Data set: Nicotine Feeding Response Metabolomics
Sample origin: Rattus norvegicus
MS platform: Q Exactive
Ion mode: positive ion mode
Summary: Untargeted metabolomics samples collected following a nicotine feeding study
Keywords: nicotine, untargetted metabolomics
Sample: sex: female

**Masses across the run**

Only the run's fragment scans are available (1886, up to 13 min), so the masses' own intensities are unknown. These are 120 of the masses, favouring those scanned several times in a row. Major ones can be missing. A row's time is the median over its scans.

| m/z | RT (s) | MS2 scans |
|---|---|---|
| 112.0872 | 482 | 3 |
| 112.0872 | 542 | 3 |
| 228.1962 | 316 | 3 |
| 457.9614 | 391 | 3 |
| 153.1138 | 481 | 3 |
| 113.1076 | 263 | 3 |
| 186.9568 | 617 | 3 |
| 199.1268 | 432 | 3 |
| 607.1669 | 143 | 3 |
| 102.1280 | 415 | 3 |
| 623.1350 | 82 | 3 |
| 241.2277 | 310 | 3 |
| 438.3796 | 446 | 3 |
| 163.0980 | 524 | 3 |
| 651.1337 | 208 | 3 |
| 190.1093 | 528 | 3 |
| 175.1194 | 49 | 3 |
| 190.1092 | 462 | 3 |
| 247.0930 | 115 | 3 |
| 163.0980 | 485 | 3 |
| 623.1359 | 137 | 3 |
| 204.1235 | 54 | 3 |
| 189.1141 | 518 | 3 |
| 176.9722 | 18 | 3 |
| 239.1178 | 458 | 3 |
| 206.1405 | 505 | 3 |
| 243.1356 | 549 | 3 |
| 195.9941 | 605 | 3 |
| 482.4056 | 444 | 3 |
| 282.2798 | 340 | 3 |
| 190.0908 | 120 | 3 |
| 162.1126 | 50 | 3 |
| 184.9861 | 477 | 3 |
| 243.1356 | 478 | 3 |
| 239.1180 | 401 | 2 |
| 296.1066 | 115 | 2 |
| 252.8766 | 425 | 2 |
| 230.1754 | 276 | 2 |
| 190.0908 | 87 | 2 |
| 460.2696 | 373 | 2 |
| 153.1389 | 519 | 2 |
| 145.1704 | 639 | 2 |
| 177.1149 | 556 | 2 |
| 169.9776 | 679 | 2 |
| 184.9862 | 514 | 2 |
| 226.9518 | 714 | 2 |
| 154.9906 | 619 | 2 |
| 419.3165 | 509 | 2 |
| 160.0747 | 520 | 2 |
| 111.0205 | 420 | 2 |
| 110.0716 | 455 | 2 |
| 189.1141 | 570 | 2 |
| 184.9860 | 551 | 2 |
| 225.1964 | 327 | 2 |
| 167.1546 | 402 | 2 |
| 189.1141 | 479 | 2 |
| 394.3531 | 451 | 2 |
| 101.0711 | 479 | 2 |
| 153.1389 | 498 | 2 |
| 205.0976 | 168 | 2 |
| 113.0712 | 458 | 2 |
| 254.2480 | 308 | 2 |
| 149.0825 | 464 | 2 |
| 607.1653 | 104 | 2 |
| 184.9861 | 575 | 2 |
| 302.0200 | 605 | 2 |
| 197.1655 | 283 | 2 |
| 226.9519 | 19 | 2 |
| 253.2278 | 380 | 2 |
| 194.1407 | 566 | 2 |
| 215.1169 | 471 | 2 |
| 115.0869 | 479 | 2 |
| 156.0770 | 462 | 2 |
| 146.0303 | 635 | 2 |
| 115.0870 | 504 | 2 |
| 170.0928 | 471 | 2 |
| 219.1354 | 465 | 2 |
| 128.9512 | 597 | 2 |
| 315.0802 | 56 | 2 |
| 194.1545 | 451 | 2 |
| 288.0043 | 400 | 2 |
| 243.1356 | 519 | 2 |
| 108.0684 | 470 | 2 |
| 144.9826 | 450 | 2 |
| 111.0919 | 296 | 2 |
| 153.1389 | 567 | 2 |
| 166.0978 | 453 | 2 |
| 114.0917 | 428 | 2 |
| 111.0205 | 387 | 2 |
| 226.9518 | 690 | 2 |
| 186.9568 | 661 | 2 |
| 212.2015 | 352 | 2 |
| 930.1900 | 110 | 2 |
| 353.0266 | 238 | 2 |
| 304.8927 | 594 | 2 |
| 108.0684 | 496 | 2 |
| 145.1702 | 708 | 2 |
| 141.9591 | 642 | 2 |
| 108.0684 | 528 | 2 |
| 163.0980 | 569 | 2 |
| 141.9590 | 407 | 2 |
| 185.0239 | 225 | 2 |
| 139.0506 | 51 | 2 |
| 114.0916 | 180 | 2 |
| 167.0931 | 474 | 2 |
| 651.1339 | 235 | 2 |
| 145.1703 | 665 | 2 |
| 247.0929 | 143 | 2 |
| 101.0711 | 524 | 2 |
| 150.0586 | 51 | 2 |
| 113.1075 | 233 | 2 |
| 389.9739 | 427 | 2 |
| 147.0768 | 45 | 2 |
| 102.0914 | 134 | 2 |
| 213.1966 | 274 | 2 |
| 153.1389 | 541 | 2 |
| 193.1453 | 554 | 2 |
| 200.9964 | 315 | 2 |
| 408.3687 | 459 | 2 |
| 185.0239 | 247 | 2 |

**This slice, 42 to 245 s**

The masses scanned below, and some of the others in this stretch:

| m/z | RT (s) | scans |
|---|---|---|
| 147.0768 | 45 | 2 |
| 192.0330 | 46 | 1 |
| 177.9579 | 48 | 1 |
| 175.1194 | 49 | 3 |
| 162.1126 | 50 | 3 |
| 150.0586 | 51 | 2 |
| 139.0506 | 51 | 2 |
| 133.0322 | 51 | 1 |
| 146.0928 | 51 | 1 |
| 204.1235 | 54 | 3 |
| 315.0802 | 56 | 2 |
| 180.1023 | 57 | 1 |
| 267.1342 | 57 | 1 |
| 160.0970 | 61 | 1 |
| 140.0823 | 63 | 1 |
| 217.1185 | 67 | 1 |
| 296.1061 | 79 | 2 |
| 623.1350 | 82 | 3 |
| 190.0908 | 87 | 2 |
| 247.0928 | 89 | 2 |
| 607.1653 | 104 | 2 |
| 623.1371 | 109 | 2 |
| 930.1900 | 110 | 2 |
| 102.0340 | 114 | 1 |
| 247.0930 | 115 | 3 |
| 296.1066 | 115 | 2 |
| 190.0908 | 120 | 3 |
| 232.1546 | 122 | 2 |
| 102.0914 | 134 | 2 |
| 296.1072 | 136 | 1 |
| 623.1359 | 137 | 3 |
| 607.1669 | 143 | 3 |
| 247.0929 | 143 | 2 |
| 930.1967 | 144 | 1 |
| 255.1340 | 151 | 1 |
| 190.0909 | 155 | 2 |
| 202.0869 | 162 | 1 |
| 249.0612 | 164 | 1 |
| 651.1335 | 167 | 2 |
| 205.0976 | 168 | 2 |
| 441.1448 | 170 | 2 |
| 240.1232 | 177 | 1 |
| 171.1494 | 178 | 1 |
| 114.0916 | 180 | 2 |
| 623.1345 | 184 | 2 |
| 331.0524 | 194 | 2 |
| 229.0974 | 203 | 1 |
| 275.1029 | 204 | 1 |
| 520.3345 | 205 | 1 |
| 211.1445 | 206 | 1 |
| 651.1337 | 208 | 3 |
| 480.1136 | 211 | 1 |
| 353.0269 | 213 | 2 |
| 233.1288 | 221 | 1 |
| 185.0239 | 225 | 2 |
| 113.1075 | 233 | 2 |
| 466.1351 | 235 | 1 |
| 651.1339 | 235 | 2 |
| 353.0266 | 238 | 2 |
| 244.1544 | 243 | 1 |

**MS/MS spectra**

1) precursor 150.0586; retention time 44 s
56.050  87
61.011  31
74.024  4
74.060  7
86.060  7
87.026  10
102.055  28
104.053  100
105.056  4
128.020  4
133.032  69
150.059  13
Neutral formula C5H11NO2S ([M+H]+); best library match Methionine, SMILES CSCCC(N)C(=O)O.
Annotated peaks:
56.050 C3H6N+ (loss of C2H6O2S)
61.011 C2H5S+ (loss of C3H7NO2)
74.024 C2H4NO2+ (loss of C3H8S)
74.060 C3H8NO+ (loss of C2H4OS)
87.026 C4H7S+ (loss of CH5NO2)
102.055 C4H8NO2+ (loss of CH4S)
104.053 C4H10NS+ (loss of CH2O2)
133.032 C5H9O2S+ (loss of NH3)
150.059 precursor

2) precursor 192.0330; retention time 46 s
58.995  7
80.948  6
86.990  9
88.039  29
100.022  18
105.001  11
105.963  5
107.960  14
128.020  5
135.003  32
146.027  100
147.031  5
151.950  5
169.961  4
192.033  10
C6H10NO4S+; most likely C6H9NO4S as [M+H]+. No structure assigned. Confidence 0.99.
Annotated peaks:
58.995 C2H3S+ (loss of C4H7NO4)
86.990 C3H3OS+ (loss of C3H7NO3)
88.039 C3H6NO2+ (loss of C3H4O2S)
100.022 C4H6NS+ (loss of C2H4O4)
105.001 C3H5O2S+ (loss of C3H5NO2)
146.027 C5H8NO2S+ (loss of CH2O2)
192.033 precursor
Possible structures for C6H9NO4S [M+H]+ (probability):
2-methyl-1,3-thiazolidine-2,4-dicarboxylic acid, CC1(C(=O)O)NC(C(=O)O)CS1: 0.49
2-(carboxymethyl)-1,3-thiazolidine-4-carboxylic acid, O=C(O)CC1NC(C(=O)O)CS1: 0.10
2-methyl-1,3-thiazolidine-2,5-dicarboxylic acid, CC1(C(=O)O)NCC(C(=O)O)S1: 0.05
thiomorpholine-2,5-dicarboxylic acid, O=C(O)C1CSC(C(=O)O)CN1: 0.05
not listed: 0.31

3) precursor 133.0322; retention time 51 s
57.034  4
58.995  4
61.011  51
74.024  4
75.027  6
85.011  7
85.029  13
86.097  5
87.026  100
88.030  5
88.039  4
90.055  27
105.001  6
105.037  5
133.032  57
Comes out with scan 1, and the two masses fit one molecule, C5H11NO2S, as [M+H]+ there and [M+H-NH3]+ here. That would make the ion C5H9O2S+.
Annotated peaks:
57.034 C3H5O+ (loss of C2H4OS)
58.995 C2H3S+ (loss of C3H6O2)
61.011 C2H5S+ (loss of C3H4O2)
75.027 C3H7S+ (loss of C2H2O2)
85.011 C4H5S+ (loss of CH4O2)
85.029 C4H5O2+ (loss of CH4S)
87.026 C4H7S+ (loss of CH2O2)
105.001 C3H5O2S+ (loss of C2H4)
105.037 C4H9OS+ (loss of CO)
133.032 precursor
Possible structures for C5H8O2S [M+H]+ (probability):
3-methylsulfanyloxolan-2-one, CSC1CCOC1=O: 0.42
not listed: 0.58

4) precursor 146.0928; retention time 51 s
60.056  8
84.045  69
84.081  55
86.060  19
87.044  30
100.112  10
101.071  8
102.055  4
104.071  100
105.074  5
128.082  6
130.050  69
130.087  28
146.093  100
C5H12N3O2+; most likely C5H11N3O2 as [M+H]+. No structure assigned. Confidence 0.97.
Annotated peaks:
84.045 C4H6NO+ (loss of CH6N2O)
86.060 C4H8NO+ (loss of CH4N2O)
87.044 C4H7O2+ (loss of CH5N3)
101.071 C4H9N2O+ (loss of CH3NO)
102.055 C4H8NO2+ (loss of CH4N2)
104.071 C4H10NO2+ (loss of CH2N2)
128.082 C5H10N3O+ (loss of H2O)
146.093 precursor
Possible structures for C5H11N3O2 [M+H]+ (probability):
4-guanidinobutanoic acid, NC(N)=NCCCC(=O)O: 0.28
not listed: 0.72

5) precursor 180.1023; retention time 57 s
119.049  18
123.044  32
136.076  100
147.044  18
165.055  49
Composition C10H14NO2+; not identified further. Confidence 1.00.
Annotated peaks:
119.049 C8H7O+ (loss of C2H7NO)
123.044 C7H7O2+ (loss of C3H7N)
136.076 C8H10NO+ (loss of C2H4O)

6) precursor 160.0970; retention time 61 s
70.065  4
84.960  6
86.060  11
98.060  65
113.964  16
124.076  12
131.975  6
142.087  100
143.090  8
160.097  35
C7H14NO3+; most likely C7H13NO3 as [M+H]+. No structure assigned. Confidence 0.99. Likely class: Pyrrolidines.
Annotated peaks:
70.065 C4H8N+ (loss of C3H6O3)
86.060 C4H8NO+ (loss of C3H6O2)
98.060 C5H8NO+ (loss of C2H6O2)
124.076 C7H10NO+ (loss of 2 H2O)
142.087 C7H12NO2+ (loss of H2O)
160.097 precursor
Possible structures for C7H13NO3 [M+H]+ (probability):
1-(2,3-dihydroxypropyl)pyrrolidin-2-one, O=C1CCCN1CC(O)CO (in silico): 0.17
not listed: 0.83

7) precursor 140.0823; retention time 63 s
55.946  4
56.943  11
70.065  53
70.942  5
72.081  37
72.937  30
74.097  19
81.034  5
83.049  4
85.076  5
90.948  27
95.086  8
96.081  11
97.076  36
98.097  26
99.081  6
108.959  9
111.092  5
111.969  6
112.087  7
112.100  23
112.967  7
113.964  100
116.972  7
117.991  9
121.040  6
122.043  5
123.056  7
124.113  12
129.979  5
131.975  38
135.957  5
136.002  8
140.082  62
Mass differences fit HNCO to 97.076. By mass alone: 123.056 C6H7N2O+, 112.087 C5H10N3+, 99.081 C6H11O+, 97.076 C5H9N2+, 96.081 C6H10N+, 95.086 C7H11+, 74.097 C4H12N+, 72.081 C4H10N+, 70.065 C4H8N+. No confident formula. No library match.

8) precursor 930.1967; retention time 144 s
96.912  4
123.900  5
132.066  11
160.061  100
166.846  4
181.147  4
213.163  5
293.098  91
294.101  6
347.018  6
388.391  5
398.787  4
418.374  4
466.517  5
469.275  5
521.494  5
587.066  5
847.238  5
By mass alone: 160.061 C6H10NO4+, 132.066 C5H10NO3+. No confident formula. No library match.

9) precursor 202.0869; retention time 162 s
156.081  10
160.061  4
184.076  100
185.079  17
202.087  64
C12H12NO2+ fits the precursor's mass; [M+H]+ of C12H11NO2. Structure not assigned.
Annotated peaks:
156.081 C11H10N+ (loss of CH2O2)
184.076 C12H10NO+ (loss of H2O)
202.087 precursor

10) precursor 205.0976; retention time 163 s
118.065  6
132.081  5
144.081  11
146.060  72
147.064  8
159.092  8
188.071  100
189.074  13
C11H12N2O2, seen as [M+H]+. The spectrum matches Tryptophan, c1[nH]c2ccccc2c1CC(N)C(=O)O (MSI level 2). The spectrum does not separate it from O=C(O)CNCc1c[nH]c2ccccc12. Class: Indoles and derivatives.
Annotated peaks:
118.065 C8H8N+ (loss of C3H5NO2)
132.081 C9H10N+ (loss of C2H3NO2)
144.081 C10H10N+ (loss of CH3NO2)
146.060 C9H8NO+ (loss of C2H5NO)
159.092 C10H11N2+ (loss of CH2O2)
188.071 C11H10NO2+ (loss of NH3)

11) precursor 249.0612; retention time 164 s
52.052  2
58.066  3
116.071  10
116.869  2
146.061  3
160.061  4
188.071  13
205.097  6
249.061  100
Appears at about the same time as scan 10, and the two masses fit one molecule, C11H12N2O2, as [M+H]+ there and [M+2Na-H]+ here. Without that clue: By mass alone: 58.066 C3H8N+. No confident formula. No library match.

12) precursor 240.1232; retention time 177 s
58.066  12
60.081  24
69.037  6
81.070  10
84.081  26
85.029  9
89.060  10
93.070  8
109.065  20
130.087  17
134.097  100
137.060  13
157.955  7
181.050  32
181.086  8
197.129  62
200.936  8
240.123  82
Best ion formula, uncertain: C12H18NO4+. Confidence 0.90.
Annotated peaks:
58.066 C3H8N+ (loss of C9H10O4)
60.081 C3H10N+ (loss of C9H8O4)
81.070 C6H9+ (loss of C6H9NO4)
84.081 C5H10N+ (loss of C7H8O4)
85.029 C4H5O2+ (loss of C8H13NO2)
89.060 C4H9O2+ (loss of C8H9NO2)
93.070 C7H9+ (loss of C5H9NO4)
109.065 C7H9O+ (loss of C5H9NO3)
130.087 C6H12NO2+ (loss of C6H6O2)
134.097 C9H12N+ (loss of C3H6O4)
137.060 C8H9O2+ (loss of C4H9NO2)
181.050 C9H9O4+ (loss of C3H9N)
181.086 C10H13O3+ (loss of C2H5NO)
240.123 precursor

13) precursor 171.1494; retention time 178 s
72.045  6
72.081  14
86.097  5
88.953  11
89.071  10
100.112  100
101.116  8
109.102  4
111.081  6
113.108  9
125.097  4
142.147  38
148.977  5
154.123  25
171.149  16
C9H19N2O+; most likely C9H18N2O as [M+H]+. No structure assigned. Confidence 0.82.
Annotated peaks:
72.045 C3H6NO+ (loss of C6H13N)
72.081 C4H10N+ (loss of C5H9NO)
86.097 C5H12N+ (loss of C4H7NO)
89.071 C3H9N2O+ (loss of C6H10)
100.112 C6H14N+ (loss of C3H5NO)
109.102 C8H13+ (loss of CH6N2O)
111.081 C7H11O+ (loss of C2H8N2)
113.108 C6H13N2+ (loss of C3H6O)
125.097 C8H13O+ (loss of CH6N2)
154.123 C9H16NO+ (loss of NH3)
171.149 precursor

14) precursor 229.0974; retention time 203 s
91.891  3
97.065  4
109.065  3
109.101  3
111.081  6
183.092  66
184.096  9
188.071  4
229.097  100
Best ion formula, uncertain: C13H13N2O2+. Confidence 0.76.
Annotated peaks:
97.065 C6H9O+ (loss of C7H4N2O)
109.065 C7H9O+ (loss of C6H4N2O)
183.092 C12H11N2+ (loss of CH2O2)
188.071 C11H10NO2+ (loss of C2H3N)
229.097 precursor
Possible structures for C13H12N2O2 [M+H]+ (probability):
CC1=NC(C(=O)O)Cc2c1[nH]c1ccccc21: 0.31
not listed: 0.69

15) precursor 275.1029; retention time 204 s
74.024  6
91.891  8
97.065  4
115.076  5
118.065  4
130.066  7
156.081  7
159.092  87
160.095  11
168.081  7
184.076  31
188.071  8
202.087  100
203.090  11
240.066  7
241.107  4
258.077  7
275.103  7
C14H15N2O4+ fits the precursor's mass; [M+H]+ of C14H14N2O4. Structure not assigned.
Annotated peaks:
74.024 C2H4NO2+
97.065 C6H9O+ (loss of C8H6N2O3)
115.076 C6H11O2+ (loss of C8H4N2O2)
118.065 C8H8N+ (loss of C6H7NO4)
130.066 C9H8N+ (loss of C5H7NO4)
156.081 C11H10N+ (loss of C3H5NO4)
159.092 C10H11N2+ (loss of C4H4O4)
168.081 C12H10N+ (loss of C2H5NO4)
184.076 C12H10NO+ (loss of C2H5NO3)
188.071 C11H10NO2+ (loss of C3H5NO2)
202.087 C12H12NO2+ (loss of C2H3NO2)
240.066 C14H10NO3+ (loss of H2O + NH3)
258.077 C14H12NO4+ (loss of NH3)
275.103 precursor

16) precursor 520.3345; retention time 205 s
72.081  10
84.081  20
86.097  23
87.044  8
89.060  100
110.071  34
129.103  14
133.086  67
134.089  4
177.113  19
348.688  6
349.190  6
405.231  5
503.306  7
Composition C22H50NO12+; not identified further. Confidence 0.98. Likely class: Organooxygen compounds.
Annotated peaks:
87.044 C4H7O2+
89.060 C4H9O2+
133.086 C6H13O3+
177.113 C8H17O4+
503.306 C22H47O12+ (loss of NH3)

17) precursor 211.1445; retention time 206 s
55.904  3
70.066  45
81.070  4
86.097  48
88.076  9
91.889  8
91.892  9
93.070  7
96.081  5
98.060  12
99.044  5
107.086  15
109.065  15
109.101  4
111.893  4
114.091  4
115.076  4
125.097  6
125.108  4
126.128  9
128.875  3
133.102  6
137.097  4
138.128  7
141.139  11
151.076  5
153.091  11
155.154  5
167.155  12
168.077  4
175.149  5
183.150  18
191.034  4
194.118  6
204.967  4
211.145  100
Composition C11H19N2O2+; not identified further. Confidence 1.00. Likely class: Carboxylic acids and derivatives.
Annotated peaks:
70.066 C4H8N+ (loss of C7H11NO2)
81.070 C6H9+ (loss of C5H10N2O2)
86.097 C5H12N+ (loss of C6H7NO2)
88.076 C4H10NO+ (loss of C7H9NO)
93.070 C7H9+ (loss of C4H10N2O2)
96.081 C6H10N+ (loss of C5H9NO2)
98.060 C5H8NO+ (loss of C6H11NO)
99.044 C5H7O2+ (loss of C6H12N2)
107.086 C8H11+ (loss of C3H8N2O2)
109.065 C7H9O+ (loss of C4H10N2O)
109.101 C8H13+ (loss of C3H6N2O2)
114.091 C6H12NO+ (loss of C5H7NO)
115.076 C6H11O2+ (loss of C5H8N2)
125.097 C8H13O+ (loss of C3H6N2O)
125.108 C7H13N2+ (loss of C4H6O2)
126.128 C8H16N+ (loss of C3H3NO2)
133.102 C10H13+ (loss of CH6N2O2)
137.097 C9H13O+ (loss of C2H6N2O)
138.128 C9H16N+ (loss of C2H3NO2)
141.139 C8H17N2+ (loss of C3H2O2)
151.076 C9H11O2+ (loss of C2H8N2)
153.091 C9H13O2+ (loss of C2H6N2)
155.154 C9H19N2+ (loss of C2O2)
167.155 C10H19N2+ (loss of CO2)
183.150 C10H19N2O+ (loss of CO)
194.118 C11H16NO2+ (loss of NH3)
211.145 precursor

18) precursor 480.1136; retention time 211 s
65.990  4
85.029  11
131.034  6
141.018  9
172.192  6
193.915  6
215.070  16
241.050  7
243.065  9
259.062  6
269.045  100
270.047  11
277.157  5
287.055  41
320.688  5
C21H22NO12+; most likely C21H18O12 as [M+NH4]+. No structure assigned. Confidence 0.96.
Annotated peaks:
85.029 C4H5O2+
131.034 C5H7O4+
141.018 C6H5O4+
215.070 C13H11O3+
241.050 C14H9O4+
243.065 C14H11O4+
269.045 C15H9O5+
287.055 C15H11O6+ (loss of C6H11NO6)

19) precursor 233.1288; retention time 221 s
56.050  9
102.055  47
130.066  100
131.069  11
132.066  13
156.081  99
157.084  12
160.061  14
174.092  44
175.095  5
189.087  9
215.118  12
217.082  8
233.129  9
Composition C13H17N2O2+; not identified further. Confidence 0.99. Likely class: Indoles and derivatives.
Annotated peaks:
56.050 C3H6N+ (loss of C10H11NO2)
102.055 C4H8NO2+ (loss of C9H9N)
130.066 C9H8N+ (loss of C4H9NO2)
156.081 C11H10N+ (loss of C2H7NO2)
174.092 C11H12NO+ (loss of C2H5NO)
215.118 C13H15N2O+ (loss of H2O)
233.129 precursor

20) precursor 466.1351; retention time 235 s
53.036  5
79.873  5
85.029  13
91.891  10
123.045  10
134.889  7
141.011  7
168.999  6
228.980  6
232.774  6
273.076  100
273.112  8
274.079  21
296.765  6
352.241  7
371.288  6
C21H24NO11+; most likely C21H20O11 as [M+NH4]+. No structure assigned. Confidence 0.73.
Annotated peaks:
85.029 C4H5O2+
123.045 C7H7O2+
273.076 C15H13O5+ (loss of C6H11NO6)
273.112 C16H17O4+ (loss of C5H7NO7)
Possible structures for C21H20O11 [M+NH4]+ (probability):
O=C1CC(c2ccc(O)cc2)Oc2cc(OC3OC(C(=O)O)C(O)C(O)C3O)cc(O)c21: 0.13
Dihydrobaicalin, O=C1CC(c2ccccc2)Oc2cc(OC3OC(C(=O)O)C(O)C(O)C3O)c(O)c(O)c21: 0.06
O=C(O)C1OC(Oc2ccc(C3C=Cc4c(O)cc(O)cc4O3)cc2O)C(O)C(O)C1O: 0.03
Naringenin 4'-O-glucuronide, O=C1CC(c2ccc(OC3OC(C(=O)O)C(O)C(O)C3O)cc2)Oc2cc(O)cc(O)c21: 0.03
not listed: 0.75

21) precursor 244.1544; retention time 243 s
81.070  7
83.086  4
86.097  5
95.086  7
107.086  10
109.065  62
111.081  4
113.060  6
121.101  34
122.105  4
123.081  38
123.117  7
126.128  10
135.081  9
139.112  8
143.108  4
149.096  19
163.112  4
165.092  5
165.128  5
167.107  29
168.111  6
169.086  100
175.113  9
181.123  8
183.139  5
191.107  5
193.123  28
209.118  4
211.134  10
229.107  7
C12H22NO4+; most likely C12H18O4 as [M+NH4]+. No structure assigned. Confidence 0.94.
Annotated peaks:
81.070 C6H9+ (loss of C6H13NO4)
83.086 C6H11+ (loss of C6H11NO4)
95.086 C7H11+ (loss of C5H11NO4)
107.086 C8H11+ (loss of C4H11NO4)
109.065 C7H9O+ (loss of C5H13NO3)
111.081 C7H11O+ (loss of C5H11NO3)
113.060 C6H9O2+ (loss of C6H13NO2)
121.101 C9H13+ (loss of C3H9NO4)
123.081 C8H11O+ (loss of C4H11NO3)
123.117 C9H15+ (loss of C3H7NO4)
135.081 C9H11O+
139.112 C9H15O+ (loss of C3H7NO3)
143.108 C8H15O2+ (loss of C4H7NO2)
149.096 C10H13O+
163.112 C11H15O+
165.092 C10H13O2+
165.128 C11H17O+ (loss of CH5NO3)
167.107 C10H15O2+ (loss of C2H7NO2)
169.086 C9H13O3+ (loss of C3H9NO)
181.123 C11H17O2+ (loss of CH5NO2)
183.139 C11H19O2+ (loss of CH3NO2)
191.107 C12H15O2+ (loss of 2 H2O + NH3)
209.118 C12H17O3+ (loss of H2O + NH3)

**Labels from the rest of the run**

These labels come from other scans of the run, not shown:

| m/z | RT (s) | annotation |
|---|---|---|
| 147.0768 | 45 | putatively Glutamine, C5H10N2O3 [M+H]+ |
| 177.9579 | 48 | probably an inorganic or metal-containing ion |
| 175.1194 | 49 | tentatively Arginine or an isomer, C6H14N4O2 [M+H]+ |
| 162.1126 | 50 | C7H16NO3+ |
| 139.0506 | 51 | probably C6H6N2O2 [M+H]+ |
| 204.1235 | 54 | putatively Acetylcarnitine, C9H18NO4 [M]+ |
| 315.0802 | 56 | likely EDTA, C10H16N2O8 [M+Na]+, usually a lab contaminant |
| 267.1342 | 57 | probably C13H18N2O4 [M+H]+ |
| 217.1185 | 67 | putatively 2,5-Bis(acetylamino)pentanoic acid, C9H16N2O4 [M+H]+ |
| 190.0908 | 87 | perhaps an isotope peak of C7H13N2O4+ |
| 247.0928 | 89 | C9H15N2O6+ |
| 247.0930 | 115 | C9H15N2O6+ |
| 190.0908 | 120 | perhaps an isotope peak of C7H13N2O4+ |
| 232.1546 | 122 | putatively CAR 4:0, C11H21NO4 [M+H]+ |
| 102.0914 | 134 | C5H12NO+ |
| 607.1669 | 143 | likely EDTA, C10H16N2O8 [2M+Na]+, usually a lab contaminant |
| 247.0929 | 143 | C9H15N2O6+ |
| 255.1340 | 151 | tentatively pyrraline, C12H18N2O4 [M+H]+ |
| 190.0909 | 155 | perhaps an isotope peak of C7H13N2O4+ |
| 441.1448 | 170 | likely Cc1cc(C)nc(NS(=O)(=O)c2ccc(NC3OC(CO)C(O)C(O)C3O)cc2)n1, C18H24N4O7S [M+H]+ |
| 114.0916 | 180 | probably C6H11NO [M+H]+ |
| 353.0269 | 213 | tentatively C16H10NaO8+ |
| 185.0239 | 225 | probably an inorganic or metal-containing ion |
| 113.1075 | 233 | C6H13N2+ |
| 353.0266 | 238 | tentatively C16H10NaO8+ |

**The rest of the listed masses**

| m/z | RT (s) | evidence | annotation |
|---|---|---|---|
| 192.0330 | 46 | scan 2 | probably C6H9NO4S [M+H]+ |
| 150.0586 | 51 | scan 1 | putatively Methionine, C5H11NO2S [M+H]+ |
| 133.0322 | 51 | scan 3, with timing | probably [M+H-NH3]+ of the molecule that gives 150.0586 (putatively Methionine) |
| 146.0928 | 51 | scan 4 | probably C5H11N3O2 [M+H]+ |
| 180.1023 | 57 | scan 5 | C10H14NO2+ |
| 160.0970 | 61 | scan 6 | probably C7H13NO3 [M+H]+ |
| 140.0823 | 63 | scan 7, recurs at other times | unlabelled (perhaps background, or a peak's tail) |
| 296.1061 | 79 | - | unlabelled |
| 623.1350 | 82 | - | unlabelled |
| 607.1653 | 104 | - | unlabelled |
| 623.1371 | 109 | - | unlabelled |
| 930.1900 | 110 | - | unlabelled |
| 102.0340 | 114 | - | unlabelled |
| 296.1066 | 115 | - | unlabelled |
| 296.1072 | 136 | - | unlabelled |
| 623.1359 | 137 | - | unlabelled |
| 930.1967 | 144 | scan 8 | unlabelled |
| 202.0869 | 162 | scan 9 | probably C12H11NO2 [M+H]+ |
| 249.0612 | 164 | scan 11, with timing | probably [M+2Na-H]+ of the molecule that gives 205.0976 (putatively Tryptophan or an isomer) |
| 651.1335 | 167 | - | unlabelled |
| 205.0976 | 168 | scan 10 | putatively Tryptophan or an isomer, C11H12N2O2 [M+H]+ |
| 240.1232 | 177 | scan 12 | tentatively C12H18NO4+ |
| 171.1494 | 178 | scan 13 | probably C9H18N2O [M+H]+ |
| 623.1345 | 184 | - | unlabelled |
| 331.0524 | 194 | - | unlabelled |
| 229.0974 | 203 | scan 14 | tentatively C13H13N2O2+ |
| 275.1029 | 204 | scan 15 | probably C14H14N2O4 [M+H]+ |
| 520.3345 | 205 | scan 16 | C22H50NO12+ |
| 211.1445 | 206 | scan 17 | C11H19N2O2+ |
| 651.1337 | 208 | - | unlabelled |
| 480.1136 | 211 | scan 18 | probably C21H18O12 [M+NH4]+ |
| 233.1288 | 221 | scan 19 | C13H17N2O2+ |
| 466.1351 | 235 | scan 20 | probably C21H20O11 [M+NH4]+ |
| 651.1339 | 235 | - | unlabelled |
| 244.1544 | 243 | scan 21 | probably C12H18O4 [M+NH4]+ |

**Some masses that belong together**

- At 51 s, 2 masses probably come from one molecule, putatively Methionine (C5H11NO2S): 150.0586 [M+H]+ and 133.0322 [M+H-NH3]+.
- At 168 s, 2 masses probably come from one molecule, putatively Tryptophan or an isomer (C11H12N2O2): 205.0976 [M+H]+ and 249.0612 [M+2Na-H]+.